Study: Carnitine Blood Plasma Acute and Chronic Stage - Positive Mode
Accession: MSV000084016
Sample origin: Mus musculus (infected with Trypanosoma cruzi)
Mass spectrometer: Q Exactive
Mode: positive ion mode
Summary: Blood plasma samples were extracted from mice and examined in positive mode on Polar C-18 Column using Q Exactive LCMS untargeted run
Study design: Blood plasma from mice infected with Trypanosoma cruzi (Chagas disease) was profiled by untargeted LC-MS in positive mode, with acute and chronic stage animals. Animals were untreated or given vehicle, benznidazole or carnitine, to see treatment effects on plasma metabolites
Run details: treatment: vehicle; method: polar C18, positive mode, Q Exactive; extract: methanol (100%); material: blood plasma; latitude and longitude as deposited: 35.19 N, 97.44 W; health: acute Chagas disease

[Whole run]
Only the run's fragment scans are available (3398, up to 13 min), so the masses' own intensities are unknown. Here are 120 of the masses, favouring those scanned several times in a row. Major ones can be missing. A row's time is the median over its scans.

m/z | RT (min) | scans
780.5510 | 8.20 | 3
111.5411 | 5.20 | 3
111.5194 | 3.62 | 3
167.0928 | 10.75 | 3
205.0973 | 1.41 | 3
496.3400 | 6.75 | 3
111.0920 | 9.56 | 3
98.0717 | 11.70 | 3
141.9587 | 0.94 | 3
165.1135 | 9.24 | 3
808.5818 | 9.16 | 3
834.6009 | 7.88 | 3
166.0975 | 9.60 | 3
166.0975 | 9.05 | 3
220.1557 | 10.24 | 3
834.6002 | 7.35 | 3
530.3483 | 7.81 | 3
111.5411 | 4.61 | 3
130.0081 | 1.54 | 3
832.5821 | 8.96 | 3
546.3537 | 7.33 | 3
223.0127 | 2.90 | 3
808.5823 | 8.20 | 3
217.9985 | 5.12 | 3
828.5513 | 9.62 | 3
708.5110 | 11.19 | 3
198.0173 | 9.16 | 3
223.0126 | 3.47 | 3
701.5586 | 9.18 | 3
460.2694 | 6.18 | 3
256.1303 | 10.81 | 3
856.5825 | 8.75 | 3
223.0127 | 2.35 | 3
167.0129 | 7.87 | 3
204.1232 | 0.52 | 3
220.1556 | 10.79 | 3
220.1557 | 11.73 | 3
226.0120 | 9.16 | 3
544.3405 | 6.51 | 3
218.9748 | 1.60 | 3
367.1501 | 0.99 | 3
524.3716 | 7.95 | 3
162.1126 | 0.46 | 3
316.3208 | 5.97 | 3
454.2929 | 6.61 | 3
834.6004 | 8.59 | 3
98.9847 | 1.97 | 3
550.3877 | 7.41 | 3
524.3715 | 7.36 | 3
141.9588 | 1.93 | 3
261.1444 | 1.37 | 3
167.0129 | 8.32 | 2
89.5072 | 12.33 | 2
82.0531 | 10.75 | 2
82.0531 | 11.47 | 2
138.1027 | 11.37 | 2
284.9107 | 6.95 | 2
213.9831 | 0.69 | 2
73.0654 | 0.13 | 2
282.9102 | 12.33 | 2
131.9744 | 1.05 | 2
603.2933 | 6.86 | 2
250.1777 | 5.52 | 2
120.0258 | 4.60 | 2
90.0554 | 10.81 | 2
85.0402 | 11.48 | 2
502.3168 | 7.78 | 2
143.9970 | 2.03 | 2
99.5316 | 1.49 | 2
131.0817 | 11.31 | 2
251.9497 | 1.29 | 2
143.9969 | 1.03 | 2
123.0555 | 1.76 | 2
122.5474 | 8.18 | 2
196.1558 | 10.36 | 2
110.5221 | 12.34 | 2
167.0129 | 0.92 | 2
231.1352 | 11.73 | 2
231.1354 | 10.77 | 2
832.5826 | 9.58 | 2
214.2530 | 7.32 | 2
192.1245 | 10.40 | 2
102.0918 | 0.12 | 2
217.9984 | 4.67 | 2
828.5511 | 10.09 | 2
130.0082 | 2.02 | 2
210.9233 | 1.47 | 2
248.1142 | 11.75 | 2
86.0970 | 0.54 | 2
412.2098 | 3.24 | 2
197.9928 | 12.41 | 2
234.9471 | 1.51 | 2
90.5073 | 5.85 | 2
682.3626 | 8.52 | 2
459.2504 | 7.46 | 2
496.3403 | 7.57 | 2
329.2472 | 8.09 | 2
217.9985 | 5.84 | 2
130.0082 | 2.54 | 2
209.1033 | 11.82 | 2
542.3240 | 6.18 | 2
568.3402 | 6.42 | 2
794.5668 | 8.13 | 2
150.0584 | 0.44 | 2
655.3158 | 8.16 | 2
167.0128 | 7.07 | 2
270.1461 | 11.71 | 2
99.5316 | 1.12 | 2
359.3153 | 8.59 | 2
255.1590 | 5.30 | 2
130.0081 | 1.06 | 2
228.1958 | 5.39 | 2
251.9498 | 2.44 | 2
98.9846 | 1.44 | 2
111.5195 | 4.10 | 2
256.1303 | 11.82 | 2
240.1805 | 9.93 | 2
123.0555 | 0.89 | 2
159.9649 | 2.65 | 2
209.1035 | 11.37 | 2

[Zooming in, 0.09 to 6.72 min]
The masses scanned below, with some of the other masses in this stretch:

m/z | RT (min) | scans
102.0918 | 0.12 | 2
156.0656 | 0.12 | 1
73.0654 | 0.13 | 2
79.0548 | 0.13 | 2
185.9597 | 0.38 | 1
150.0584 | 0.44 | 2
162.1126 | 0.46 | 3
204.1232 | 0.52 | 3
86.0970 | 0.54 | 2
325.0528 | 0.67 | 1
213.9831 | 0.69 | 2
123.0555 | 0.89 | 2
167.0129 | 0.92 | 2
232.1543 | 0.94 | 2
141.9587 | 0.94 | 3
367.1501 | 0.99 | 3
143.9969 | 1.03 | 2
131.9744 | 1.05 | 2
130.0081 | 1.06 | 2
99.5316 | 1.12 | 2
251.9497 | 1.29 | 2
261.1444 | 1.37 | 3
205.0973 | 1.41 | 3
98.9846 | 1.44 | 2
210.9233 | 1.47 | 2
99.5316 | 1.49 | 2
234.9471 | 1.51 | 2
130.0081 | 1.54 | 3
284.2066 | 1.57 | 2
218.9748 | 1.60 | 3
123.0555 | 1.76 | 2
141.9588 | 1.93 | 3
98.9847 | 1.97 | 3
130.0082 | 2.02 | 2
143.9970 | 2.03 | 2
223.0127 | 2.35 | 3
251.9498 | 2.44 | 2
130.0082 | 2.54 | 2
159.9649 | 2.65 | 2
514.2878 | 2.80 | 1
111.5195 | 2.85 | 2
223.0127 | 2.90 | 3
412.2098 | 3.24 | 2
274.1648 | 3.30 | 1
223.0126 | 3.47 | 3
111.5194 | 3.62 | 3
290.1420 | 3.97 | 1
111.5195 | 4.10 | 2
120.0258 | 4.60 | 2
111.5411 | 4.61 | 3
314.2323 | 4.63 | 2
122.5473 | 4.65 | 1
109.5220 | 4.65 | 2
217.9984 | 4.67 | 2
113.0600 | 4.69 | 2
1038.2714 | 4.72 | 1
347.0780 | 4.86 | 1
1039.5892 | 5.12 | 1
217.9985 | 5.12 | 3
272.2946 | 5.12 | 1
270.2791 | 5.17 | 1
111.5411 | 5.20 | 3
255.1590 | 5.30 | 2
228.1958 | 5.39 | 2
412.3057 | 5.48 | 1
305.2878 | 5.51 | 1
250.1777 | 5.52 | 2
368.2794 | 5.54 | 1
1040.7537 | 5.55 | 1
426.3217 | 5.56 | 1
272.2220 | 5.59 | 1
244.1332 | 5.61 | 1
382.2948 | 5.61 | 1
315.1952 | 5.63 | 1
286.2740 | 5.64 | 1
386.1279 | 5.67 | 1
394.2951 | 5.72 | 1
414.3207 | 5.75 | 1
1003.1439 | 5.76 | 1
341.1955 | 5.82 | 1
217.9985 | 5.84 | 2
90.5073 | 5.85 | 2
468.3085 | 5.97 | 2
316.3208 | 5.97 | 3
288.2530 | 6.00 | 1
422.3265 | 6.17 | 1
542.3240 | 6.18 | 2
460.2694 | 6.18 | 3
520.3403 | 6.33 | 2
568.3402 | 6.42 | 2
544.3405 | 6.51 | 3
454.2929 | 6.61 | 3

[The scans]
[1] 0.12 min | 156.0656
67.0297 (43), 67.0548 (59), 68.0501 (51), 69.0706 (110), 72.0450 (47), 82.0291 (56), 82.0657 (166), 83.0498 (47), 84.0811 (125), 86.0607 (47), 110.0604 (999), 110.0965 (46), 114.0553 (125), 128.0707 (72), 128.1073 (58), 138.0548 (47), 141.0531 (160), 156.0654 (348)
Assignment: The ion is C7H10NO3+. Confidence 1.00.
Peak formulas, by exact mass: 67.0548 C5H7+ loss of C2H3NO3; 68.0501 C4H6N+ loss of C3H4O3; 69.0706 C5H9+ loss of C2HNO3; 72.0450 C3H6NO+ loss of C4H4O2; 82.0291 C4H4NO+ loss of C3H6O2; 82.0657 C5H8N+ loss of C2H2O3; 83.0498 C5H7O+ loss of C2H3NO2; 84.0811 C5H10N+ loss of C2O3; 86.0607 C4H8NO+ loss of C3H2O2; 110.0604 C6H8NO+ loss of CH2O2; 114.0553 C5H8NO2+ loss of C2H2O; 128.0707 C6H10NO2+ loss of CO; 138.0548 C7H8NO2+ loss of H2O; 156.0654 precursor

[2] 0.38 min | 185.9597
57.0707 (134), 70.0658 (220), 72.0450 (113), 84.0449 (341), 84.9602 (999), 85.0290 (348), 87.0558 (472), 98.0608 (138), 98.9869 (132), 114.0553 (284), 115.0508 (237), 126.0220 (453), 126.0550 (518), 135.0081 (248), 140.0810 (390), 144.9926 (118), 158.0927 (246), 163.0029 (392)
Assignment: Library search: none. Formula: undetermined.

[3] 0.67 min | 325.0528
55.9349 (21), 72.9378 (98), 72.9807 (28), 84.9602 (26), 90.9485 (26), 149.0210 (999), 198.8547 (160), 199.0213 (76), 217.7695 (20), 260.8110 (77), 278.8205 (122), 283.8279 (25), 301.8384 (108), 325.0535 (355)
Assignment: Likely formula C12H14O9 ([M+Na]+, ion C12H14NaO9+). Confidence 0.91.
Peak formulas, by exact mass: 149.0210 C6H6NaO3+ loss of C6H8O6; 199.0213 C6H8NaO6+ loss of C6H6O3; 325.0535 precursor

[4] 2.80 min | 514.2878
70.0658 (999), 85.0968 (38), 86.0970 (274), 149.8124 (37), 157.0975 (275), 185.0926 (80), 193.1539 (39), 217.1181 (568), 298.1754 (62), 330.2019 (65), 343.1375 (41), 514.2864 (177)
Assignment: Likely formula C23H39N5O8 ([M+H]+, ion C23H40N5O8+). Confidence 0.98. Class: Polypeptides.
Peak formulas, by exact mass: 70.0658 C4H8N+; 86.0970 C5H12N+; 157.0975 C7H13N2O2+; 185.0926 C8H13N2O3+; 217.1181 C9H17N2O4+; 330.2019 C15H28N3O5+ loss of C8H12N2O3; 514.2864 precursor

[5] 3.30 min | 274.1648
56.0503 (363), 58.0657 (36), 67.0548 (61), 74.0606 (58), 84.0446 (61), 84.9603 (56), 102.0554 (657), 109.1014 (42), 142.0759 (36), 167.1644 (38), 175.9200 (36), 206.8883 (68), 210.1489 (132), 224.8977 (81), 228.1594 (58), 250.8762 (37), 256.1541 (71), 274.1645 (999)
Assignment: Likely formula C13H23NO5 ([M+H]+, ion C13H24NO5+). Confidence 0.77. Class: Carboxylic acids and derivatives.
Peak formulas, by exact mass: 56.0503 C3H6N+; 58.0657 C3H8N+; 67.0548 C5H7+; 74.0606 C3H8NO+; 84.0446 C4H6NO+ loss of C9H18O4; 102.0554 C4H8NO2+ loss of C9H16O3; 109.1014 C8H13+ loss of C5H11NO5; 210.1489 C12H20NO2+ loss of CH2O2 + H2O; 228.1594 C12H22NO3+ loss of CH2O2; 256.1541 C13H22NO4+ loss of H2O; 274.1645 precursor

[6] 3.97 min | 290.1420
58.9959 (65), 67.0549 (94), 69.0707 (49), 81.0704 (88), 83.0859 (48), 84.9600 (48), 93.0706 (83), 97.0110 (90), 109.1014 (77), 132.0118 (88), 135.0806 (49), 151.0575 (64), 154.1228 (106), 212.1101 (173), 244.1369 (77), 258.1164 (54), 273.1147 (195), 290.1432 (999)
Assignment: Likely formula C13H23NO4S ([M+H]+, ion C13H24NO4S+). Confidence 0.94.
Structure candidates for C13H23NO4S [M+H]+, most likely first: COC(=O)CCCCCCCC1NC(C(=O)O)CS1 (in silico) 0.19; something else 0.81
Peak formulas, by exact mass: 58.9959 C2H3S+; 67.0549 C5H7+; 69.0707 C5H9+; 81.0704 C6H9+; 83.0859 C6H11+; 93.0706 C7H9+ loss of C6H15NO4S; 97.0110 C5H5S+ loss of C8H19NO4; 109.1014 C8H13+ loss of C5H11NO4S; 132.0118 C4H6NO2S+ loss of C9H18O2; 135.0806 C9H11O+; 151.0575 C9H11S+; 154.1228 C9H16NO+ loss of C4H8O3S; 212.1101 C11H18NOS+ loss of C2H6O3; 244.1369 C12H22NO2S+ loss of CH2O2; 258.1164 C12H20NO3S+ loss of CH4O; 290.1432 precursor

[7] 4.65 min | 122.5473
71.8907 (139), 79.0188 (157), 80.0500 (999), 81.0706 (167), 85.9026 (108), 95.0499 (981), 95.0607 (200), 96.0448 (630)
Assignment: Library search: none. Formula: undetermined.

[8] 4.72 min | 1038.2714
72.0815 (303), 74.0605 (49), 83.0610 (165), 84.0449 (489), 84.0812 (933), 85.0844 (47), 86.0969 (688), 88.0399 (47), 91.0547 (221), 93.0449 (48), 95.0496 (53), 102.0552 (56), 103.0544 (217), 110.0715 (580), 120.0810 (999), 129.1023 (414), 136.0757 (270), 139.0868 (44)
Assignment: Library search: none. Formula: undetermined. Low-mass fragments fit 120.0810 C8H10N+, 110.0715 C5H8N3+, 103.0544 C8H7+, 102.0552 C4H8NO2+, 95.0496 C6H7O+, 91.0547 C7H7+, 86.0969 C5H12N+, 84.0812 C5H10N+, 84.0449 C4H6NO+, 83.0610 C4H7N2+, 72.0815 C4H10N+.

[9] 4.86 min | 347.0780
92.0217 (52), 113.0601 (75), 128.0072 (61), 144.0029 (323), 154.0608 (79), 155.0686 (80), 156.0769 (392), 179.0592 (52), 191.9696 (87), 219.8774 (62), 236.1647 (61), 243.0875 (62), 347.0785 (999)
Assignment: Likely formula C13H16N4O4S ([M+Na]+, ion C13H16N4NaO4S+). Confidence 0.93. Class: Benzene and substituted derivatives. This ion alone may not settle the call.
Peak formulas, by exact mass: 113.0601 C6H9O2+; 155.0686 C6H12NaO3+ loss of C7H4N4OS; 156.0769 C6H10N3O2+ loss of C7H6NNaO2S; 179.0592 C10H8N2Na+ loss of C3H8N2O4S; 347.0785 precursor

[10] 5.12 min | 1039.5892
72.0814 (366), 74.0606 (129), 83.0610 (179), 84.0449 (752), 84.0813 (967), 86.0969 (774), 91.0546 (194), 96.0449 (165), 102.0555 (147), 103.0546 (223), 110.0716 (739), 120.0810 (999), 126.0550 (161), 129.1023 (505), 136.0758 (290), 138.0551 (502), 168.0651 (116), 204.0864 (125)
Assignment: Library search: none. Formula: undetermined. Low-mass fragments fit 120.0810 C8H10N+, 110.0716 C5H8N3+, 103.0546 C8H7+, 102.0555 C4H8NO2+, 96.0449 C5H6NO+, 91.0546 C7H7+, 86.0969 C5H12N+, 84.0813 C5H10N+, 84.0449 C4H6NO+, 83.0610 C4H7N2+, 74.0606 C3H8NO+, 72.0814 C4H10N+.

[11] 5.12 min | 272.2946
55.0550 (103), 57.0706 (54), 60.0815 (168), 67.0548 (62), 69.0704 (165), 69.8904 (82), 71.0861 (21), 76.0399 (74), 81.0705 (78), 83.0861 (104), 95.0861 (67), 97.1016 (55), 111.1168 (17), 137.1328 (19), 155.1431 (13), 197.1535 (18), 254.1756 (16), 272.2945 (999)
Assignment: Ion formula probably C17H38NO+. This spectrum alone may not be enough to confirm it. Confidence 0.72.
Peak formulas, by exact mass: 55.0550 C4H7+; 57.0706 C4H9+; 67.0548 C5H7+; 69.0704 C5H9+; 71.0861 C5H11+; 81.0705 C6H9+; 83.0861 C6H11+; 95.0861 C7H11+; 97.1016 C7H13+; 111.1168 C8H15+; 137.1328 C10H17+; 272.2945 precursor

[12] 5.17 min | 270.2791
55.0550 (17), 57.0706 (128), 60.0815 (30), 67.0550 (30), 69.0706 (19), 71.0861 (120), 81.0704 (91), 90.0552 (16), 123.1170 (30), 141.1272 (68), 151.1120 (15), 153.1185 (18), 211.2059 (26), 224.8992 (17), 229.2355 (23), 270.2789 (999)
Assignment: Ion formula probably C17H36NO+. Confidence 0.85.
Structure candidates for C17H36NO [M]+, most likely first: CCCCCCCCC(=O)CCCCC[N+](C)(C)C (in silico) 0.21; something else 0.79
Peak formulas, by exact mass: 55.0550 C4H7+; 57.0706 C4H9+; 60.0815 C3H10N+; 67.0550 C5H7+; 69.0706 C5H9+; 71.0861 C5H11+ loss of C12H25NO; 81.0704 C6H9+; 123.1170 C9H15+; 141.1272 C9H17O+ loss of C8H19N; 211.2059 C14H27O+ loss of C3H9N; 270.2789 precursor

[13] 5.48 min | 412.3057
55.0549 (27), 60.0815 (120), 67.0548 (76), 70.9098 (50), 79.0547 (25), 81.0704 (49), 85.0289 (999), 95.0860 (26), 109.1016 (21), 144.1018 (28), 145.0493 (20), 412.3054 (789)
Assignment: Level 3: CAR 16:2;O | C23H41NO5 | [M+H]+.
Peak formulas, by exact mass: 60.0815 C3H10N+; 67.0548 C5H7+; 81.0704 C6H9+; 85.0289 C4H5O2+; 412.3054 precursor

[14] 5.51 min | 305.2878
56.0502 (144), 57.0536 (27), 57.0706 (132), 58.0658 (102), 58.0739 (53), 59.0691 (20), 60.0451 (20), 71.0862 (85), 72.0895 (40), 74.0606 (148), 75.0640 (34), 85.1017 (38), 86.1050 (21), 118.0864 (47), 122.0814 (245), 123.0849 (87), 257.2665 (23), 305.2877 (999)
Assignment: Ion formula probably C17H38NO3+. What was isolated is the M+1 isotope of that ion. Confidence 0.83.

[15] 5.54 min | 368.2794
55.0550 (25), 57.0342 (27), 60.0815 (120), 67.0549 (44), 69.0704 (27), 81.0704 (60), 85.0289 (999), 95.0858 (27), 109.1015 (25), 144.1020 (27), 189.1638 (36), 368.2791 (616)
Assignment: Level 3: CAR 14:2 | C21H37NO4 | [M+H]+. Double-bond position and branching are not determined.
Peak formulas, by exact mass: 60.0815 C3H10N+; 67.0549 C5H7+; 81.0704 C6H9+; 85.0289 C4H5O2+; 368.2791 precursor

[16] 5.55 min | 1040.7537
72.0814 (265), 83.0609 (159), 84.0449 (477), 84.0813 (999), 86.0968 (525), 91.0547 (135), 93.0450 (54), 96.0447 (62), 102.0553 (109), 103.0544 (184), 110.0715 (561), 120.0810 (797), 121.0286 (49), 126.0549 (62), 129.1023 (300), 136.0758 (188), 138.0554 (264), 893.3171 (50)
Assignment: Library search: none. Formula: undetermined. Low-mass fragments fit 138.0554 C7H8NO2+, 120.0810 C8H10N+, 110.0715 C5H8N3+, 103.0544 C8H7+, 102.0553 C4H8NO2+, 96.0447 C5H6NO+, 93.0450 C5H5N2+, 91.0547 C7H7+, 86.0968 C5H12N+, 84.0813 C5H10N+, 84.0449 C4H6NO+, 83.0609 C4H7N2+, 72.0814 C4H10N+.

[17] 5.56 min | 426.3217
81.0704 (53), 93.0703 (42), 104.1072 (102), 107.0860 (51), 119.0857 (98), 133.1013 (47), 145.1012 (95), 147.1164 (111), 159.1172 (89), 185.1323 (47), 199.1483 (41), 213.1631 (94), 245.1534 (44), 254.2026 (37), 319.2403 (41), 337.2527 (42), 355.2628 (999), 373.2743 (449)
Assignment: The ion is C24H44NO5+. Confidence 1.00.
Peak formulas, by exact mass: 81.0704 C6H9+; 93.0703 C7H9+; 107.0860 C8H11+; 119.0857 C9H11+; 133.1013 C10H13+; 145.1012 C11H13+; 147.1164 C11H15+; 159.1172 C12H15+; 185.1323 C14H17+; 199.1483 C15H19+; 337.2527 C24H33O+; 355.2628 C24H35O2+; 373.2743 C24H37O3+ loss of 2 H2O + NH3

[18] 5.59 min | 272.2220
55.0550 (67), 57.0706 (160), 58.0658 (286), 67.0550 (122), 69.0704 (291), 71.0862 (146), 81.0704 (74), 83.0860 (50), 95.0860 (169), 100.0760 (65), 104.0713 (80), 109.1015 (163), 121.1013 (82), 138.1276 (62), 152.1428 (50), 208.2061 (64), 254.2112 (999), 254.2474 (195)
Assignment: Likely formula C15H29NO3 ([M+H]+, ion C15H30NO3+). Confidence 0.71.
Structure candidates for C15H29NO3 [M+H]+, most likely first: 15-amino-15-oxopentadecanoic acid, NC(=O)CCCCCCCCCCCCCC(=O)O (in silico) 0.11; N-Dodecanoyl-N-methylglycine, CCCCCCCCCCCC(=O)N(C)CC(=O)O 0.06; something else 0.83
Peak formulas, by exact mass: 55.0550 C4H7+; 57.0706 C4H9+; 58.0658 C3H8N+; 67.0550 C5H7+; 69.0704 C5H9+; 71.0862 C5H11+; 81.0704 C6H9+ loss of C9H21NO3; 83.0860 C6H11+ loss of C9H19NO3; 95.0860 C7H11+ loss of C8H19NO3; 100.0760 C5H10NO+ loss of C10H20O2; 104.0713 C4H10NO2+ loss of C11H20O; 109.1015 C8H13+ loss of C7H17NO3; 121.1013 C9H13+; 138.1276 C9H16N+ loss of C6H14O3; 208.2061 C14H26N+ loss of CH2O2 + H2O; 254.2112 C15H28NO2+ loss of H2O

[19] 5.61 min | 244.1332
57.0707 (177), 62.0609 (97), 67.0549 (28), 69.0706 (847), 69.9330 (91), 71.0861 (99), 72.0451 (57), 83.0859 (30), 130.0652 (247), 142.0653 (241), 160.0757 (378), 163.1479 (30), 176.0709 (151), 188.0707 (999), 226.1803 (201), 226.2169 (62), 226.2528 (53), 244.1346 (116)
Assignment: The ion is C15H18NO2+. Confidence 1.00. Class: Indoles and derivatives.
Peak formulas, by exact mass: 57.0707 C4H9+ loss of C11H9NO2; 62.0609 C2H8NO+ loss of C13H10O; 69.0706 C5H9+ loss of C10H9NO2; 71.0861 C5H11+ loss of C10H7NO2; 72.0451 C3H6NO+ loss of C12H12O; 130.0652 C9H8N+ loss of C6H10O2; 142.0653 C10H8N+ loss of C5H10O2; 160.0757 C10H10NO+ loss of C5H8O; 176.0709 C10H10NO2+ loss of C5H8; 188.0707 C11H10NO2+ loss of C4H8; 244.1346 precursor

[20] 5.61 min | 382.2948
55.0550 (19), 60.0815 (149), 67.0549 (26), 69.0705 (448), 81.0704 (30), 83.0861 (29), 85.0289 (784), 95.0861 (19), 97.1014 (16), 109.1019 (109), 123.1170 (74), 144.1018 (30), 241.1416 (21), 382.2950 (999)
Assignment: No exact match. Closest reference: CAR 18:2 ([M+H]+ 424.3421), shifted by -42.0470 (-C3H6). Formula C22H39NO4, [M+H]+. Likely change: C3H6 fewer (shorter chain). Treat the relationship as a lead only.
Peak formulas, by exact mass: 55.0550 C4H7+; 60.0815 C3H10N+; 67.0549 C5H7+; 69.0705 C5H9+; 81.0704 C6H9+; 83.0861 C6H11+; 85.0289 C4H5O2+; 95.0861 C7H11+; 97.1014 C7H13+; 109.1019 C8H13+; 123.1170 C9H15+; 144.1018 C7H14NO2+; 382.2950 precursor

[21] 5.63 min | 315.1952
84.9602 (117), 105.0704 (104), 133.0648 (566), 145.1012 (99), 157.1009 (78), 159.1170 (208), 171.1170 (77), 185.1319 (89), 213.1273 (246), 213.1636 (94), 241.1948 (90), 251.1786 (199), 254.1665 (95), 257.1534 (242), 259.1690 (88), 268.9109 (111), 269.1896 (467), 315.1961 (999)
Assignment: The ion is C20H27O3+. Confidence 1.00.
Peak formulas, by exact mass: 105.0704 C8H9+; 133.0648 C9H9O+ loss of C11H18O2; 145.1012 C11H13+ loss of C9H14O3; 157.1009 C12H13+ loss of C8H14O3; 159.1170 C12H15+ loss of C8H12O3; 171.1170 C13H15+ loss of C7H12O3; 213.1273 C15H17O+ loss of C5H10O2; 213.1636 C16H21+ loss of C4H6O3; 241.1948 C18H25+ loss of C2H2O3; 254.1665 C18H22O+•; 257.1534 C17H21O2+ loss of C3H6O; 259.1690 C17H23O2+ loss of C3H4O; 269.1896 C19H25O+ loss of CH2O2; 315.1961 precursor

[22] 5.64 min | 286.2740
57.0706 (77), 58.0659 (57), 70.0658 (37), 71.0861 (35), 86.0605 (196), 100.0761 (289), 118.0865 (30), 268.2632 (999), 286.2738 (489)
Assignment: Likely formula C17H35NO2 ([M+H]+, ion C17H36NO2+). Confidence 0.90.
Peak formulas, by exact mass: 57.0706 C4H9+; 58.0659 C3H8N+; 86.0605 C4H8NO+; 100.0761 C5H10NO+ loss of C12H26O; 268.2632 C17H34NO+ loss of H2O; 286.2738 precursor

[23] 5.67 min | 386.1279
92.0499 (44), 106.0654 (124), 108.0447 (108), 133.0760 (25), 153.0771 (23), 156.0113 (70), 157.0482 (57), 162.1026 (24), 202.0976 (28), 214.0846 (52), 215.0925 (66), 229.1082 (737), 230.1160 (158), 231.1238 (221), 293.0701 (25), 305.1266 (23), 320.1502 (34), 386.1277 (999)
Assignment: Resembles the [M+H]+ spectrum of Sulfapyrazole (Cc1cc(NS(=O)(=O)c2ccc(N)cc2)n(-c2ccccc2)n1, m/z 329.1067); the precursor differs by +C2H3NO. So [M+H]+ of C18H19N5O3S. The formula is firmer than the structure.
Peak formulas, by exact mass: 92.0499 C6H6N+; 106.0654 C7H8N+; 108.0447 C6H6NO+; 133.0760 C8H9N2+; 156.0113 C6H6NO2S+; 202.0976 C11H12N3O+ loss of C7H8N2O2S; 215.0925 C11H11N4O+ loss of C7H9NO2S; 229.1082 C12H13N4O+ loss of C6H7NO2S; 230.1160 C12H14N4O+•; 231.1238 C12H15N4O+ loss of C6H5NO2S; 293.0701 C12H13N4O3S+ loss of C6H7N; 386.1277 precursor

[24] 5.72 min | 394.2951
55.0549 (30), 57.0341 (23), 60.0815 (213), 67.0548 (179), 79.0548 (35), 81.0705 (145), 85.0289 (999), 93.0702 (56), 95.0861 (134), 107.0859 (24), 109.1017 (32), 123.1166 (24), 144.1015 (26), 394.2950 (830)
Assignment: The ion is C23H40NO4+. Confidence 1.00. Class: Fatty Acyls.
Peak formulas, by exact mass: 60.0815 C3H10N+; 67.0548 C5H7+; 81.0705 C6H9+; 85.0289 C4H5O2+; 93.0702 C7H9+; 95.0861 C7H11+; 394.2950 precursor

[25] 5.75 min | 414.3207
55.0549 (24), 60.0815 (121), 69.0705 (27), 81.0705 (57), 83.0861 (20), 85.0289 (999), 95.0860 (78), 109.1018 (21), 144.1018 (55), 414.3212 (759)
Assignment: Level 3: CAR 16:1;O | C23H43NO5 | [M+H]+. Only the carbons, unsaturation and extra oxygens of the chain are known.
Peak formulas, by exact mass: 60.0815 C3H10N+; 81.0705 C6H9+; 85.0289 C4H5O2+; 95.0860 C7H11+; 144.1018 C7H14NO2+; 414.3212 precursor

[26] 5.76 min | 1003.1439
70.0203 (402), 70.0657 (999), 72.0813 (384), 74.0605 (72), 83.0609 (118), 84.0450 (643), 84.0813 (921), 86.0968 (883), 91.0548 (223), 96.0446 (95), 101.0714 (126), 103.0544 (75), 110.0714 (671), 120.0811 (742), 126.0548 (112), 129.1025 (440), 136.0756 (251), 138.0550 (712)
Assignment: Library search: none. Formula: undetermined. Low-mass fragments fit 120.0811 C8H10N+, 110.0714 C5H8N3+, 103.0544 C8H7+, 101.0714 C4H9N2O+, 96.0446 C5H6NO+, 91.0548 C7H7+, 86.0968 C5H12N+, 84.0813 C5H10N+, 84.0450 C4H6NO+, 83.0609 C4H7N2+, 74.0605 C3H8NO+, 72.0813 C4H10N+, 70.0657 C4H8N+.

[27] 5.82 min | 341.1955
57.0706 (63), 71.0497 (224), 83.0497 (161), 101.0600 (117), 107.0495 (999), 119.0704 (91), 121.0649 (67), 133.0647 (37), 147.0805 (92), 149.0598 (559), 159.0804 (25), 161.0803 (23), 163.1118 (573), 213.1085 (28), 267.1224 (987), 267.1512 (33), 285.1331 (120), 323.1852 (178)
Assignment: The ion is C18H29O6+. Confidence 1.00. Class: Benzene and substituted derivatives.
Peak formulas, by exact mass: 57.0706 C4H9+; 71.0497 C4H7O+; 83.0497 C5H7O+; 101.0600 C5H9O2+; 107.0495 C7H7O+; 119.0704 C5H11O3+; 121.0649 C8H9O+; 147.0805 C10H11O+ loss of C8H18O5; 149.0598 C9H9O2+ loss of C9H20O4; 163.1118 C11H15O+ loss of C7H14O5; 267.1224 C14H19O5+ loss of C4H10O; 285.1331 C14H21O6+ loss of C4H8; 323.1852 C18H27O5+ loss of H2O

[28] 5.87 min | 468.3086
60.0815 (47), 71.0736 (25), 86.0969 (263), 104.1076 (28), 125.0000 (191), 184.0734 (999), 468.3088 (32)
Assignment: LPC 14:0, C22H46NO7P, [M+H]+; lysophosphatidylcholine by its class-specific fragments.
Peak formulas, by exact mass: 60.0815 C3H10N+; 86.0969 C5H12N+; 125.0000 C2H6O4P+; 184.0734 C5H15NO4P+; 468.3088 precursor

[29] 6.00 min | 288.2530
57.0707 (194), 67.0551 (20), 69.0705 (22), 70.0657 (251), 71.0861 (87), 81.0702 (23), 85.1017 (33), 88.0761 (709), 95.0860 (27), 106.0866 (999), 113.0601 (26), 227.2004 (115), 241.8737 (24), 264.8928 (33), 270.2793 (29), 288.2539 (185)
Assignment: [M+H]+, C16H33NO3, CCCCCCCCCCCC(=O)N(CCO)CCO, Lauryl diethanolamide [level 2] Chain, branch and double-bond positions are not determined.
Peak formulas, by exact mass: 57.0707 C4H9+; 67.0551 C5H7+; 69.0705 C5H9+; 70.0657 C4H8N+; 71.0861 C5H11+; 81.0702 C6H9+; 88.0761 C4H10NO+; 95.0860 C7H11+; 106.0866 C4H12NO2+ loss of C12H22O; 227.2004 C14H27O2+ loss of C2H7NO; 288.2539 precursor

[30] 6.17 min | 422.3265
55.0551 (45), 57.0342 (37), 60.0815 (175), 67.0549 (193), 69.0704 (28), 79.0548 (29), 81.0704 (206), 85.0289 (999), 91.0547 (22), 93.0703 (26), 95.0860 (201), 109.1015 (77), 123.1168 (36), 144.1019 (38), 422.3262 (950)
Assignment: The ion is C25H44NO4+. Confidence 1.00. Class: Fatty Acyls.
Peak formulas, by exact mass: 55.0551 C4H7+; 60.0815 C3H10N+; 67.0549 C5H7+; 81.0704 C6H9+; 85.0289 C4H5O2+; 95.0860 C7H11+; 109.1015 C8H13+; 422.3262 precursor

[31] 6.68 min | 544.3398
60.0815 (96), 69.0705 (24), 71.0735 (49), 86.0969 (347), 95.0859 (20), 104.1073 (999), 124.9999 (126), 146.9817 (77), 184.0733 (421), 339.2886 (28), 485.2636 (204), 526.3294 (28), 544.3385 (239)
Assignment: [M+Na]+ of LPC 18:1, C26H52NO7P. This ion alone may not settle the call. Confidence 0.91.
Peak formulas, by exact mass: 60.0815 C3H10N+; 86.0969 C5H12N+; 104.1073 C5H14NO+; 146.9817 C2H5NaO4P+; 485.2636 C23H43NaO7P+ loss of C3H9N; 544.3385 precursor

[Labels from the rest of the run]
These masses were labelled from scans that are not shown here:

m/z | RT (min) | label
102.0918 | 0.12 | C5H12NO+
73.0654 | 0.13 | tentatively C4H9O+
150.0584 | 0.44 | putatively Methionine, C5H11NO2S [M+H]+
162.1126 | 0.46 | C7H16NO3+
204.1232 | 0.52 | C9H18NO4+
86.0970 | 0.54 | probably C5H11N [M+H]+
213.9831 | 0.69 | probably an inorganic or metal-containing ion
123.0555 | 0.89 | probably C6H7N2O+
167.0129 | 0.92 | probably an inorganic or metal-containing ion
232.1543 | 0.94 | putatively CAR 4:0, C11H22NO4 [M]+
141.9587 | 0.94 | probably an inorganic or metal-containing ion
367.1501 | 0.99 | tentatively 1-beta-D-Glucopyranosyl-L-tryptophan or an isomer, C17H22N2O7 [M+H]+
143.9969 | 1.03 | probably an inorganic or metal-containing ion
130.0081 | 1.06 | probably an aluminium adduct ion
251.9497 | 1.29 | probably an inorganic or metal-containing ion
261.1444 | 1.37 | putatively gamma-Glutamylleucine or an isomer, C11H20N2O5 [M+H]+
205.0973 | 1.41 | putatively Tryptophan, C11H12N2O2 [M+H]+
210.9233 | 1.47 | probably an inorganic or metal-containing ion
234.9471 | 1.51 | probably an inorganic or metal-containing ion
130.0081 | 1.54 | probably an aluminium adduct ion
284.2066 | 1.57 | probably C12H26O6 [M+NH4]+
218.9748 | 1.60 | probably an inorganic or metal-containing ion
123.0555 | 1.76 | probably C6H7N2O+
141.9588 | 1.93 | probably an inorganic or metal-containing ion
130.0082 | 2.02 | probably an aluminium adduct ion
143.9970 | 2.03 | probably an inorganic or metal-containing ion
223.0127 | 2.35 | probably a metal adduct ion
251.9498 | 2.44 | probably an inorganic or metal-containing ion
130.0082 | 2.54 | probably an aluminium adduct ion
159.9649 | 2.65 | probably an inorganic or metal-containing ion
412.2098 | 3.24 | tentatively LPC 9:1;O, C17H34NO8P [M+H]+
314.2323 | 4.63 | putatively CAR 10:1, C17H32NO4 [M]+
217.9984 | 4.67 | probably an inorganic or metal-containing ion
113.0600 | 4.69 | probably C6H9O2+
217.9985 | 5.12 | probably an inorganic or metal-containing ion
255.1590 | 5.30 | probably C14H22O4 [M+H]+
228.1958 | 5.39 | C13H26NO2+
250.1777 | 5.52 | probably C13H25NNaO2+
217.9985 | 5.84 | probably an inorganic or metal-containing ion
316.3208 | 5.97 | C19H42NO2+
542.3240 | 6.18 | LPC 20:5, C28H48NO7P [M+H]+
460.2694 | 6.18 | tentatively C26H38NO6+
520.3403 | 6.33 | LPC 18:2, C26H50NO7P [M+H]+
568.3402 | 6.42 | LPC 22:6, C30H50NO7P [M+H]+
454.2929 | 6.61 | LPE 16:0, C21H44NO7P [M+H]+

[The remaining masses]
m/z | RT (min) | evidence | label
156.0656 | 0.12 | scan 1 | C7H10NO3+
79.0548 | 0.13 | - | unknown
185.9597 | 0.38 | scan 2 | unknown
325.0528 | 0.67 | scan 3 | probably C12H14O9 [M+Na]+
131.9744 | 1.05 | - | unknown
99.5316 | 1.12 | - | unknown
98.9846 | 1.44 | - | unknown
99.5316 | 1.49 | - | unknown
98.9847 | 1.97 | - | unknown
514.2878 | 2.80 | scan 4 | probably C23H39N5O8 [M+H]+
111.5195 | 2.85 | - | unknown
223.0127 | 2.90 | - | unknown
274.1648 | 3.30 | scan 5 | probably C13H23NO5 [M+H]+
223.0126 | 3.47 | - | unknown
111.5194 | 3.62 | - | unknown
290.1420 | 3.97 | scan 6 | probably C13H23NO4S [M+H]+
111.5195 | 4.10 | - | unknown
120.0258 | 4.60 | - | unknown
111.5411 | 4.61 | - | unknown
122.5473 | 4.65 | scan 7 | unknown
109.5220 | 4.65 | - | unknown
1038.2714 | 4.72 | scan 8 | unknown
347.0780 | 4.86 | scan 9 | probably C13H16N4O4S [M+Na]+
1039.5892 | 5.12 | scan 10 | unknown
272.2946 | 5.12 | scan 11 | tentatively C17H38NO+
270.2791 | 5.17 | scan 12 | tentatively C17H36NO+
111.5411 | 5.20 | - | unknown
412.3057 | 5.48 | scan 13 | CAR 16:2;O, C23H41NO5 [M+H]+
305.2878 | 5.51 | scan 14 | perhaps an isotope peak of C17H38NO3+
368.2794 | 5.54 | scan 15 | CAR 14:2, C21H37NO4 [M+H]+
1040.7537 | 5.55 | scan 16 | unknown
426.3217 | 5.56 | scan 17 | C24H44NO5+
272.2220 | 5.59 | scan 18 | probably C15H29NO3 [M+H]+
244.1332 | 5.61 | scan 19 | C15H18NO2+
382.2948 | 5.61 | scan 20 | probably C22H39NO4 [M+H]+
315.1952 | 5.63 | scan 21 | C20H27O3+
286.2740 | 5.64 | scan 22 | probably C17H35NO2 [M+H]+
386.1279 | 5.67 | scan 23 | probably C18H19N5O3S [M+H]+
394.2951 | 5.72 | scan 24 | C23H40NO4+
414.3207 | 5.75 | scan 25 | CAR 16:1;O, C23H43NO5 [M+H]+
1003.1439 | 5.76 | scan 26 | unknown
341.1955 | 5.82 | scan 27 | C18H29O6+
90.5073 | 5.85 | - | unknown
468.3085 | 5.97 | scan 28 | LPC 14:0, C22H46NO7P [M+H]+
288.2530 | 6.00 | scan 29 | putatively Lauryl diethanolamide or an isomer, C16H33NO3 [M+H]+, usually a lab contaminant
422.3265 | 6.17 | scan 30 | C25H44NO4+
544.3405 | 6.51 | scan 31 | likely LPC 18:1, C26H52NO7P [M+Na]+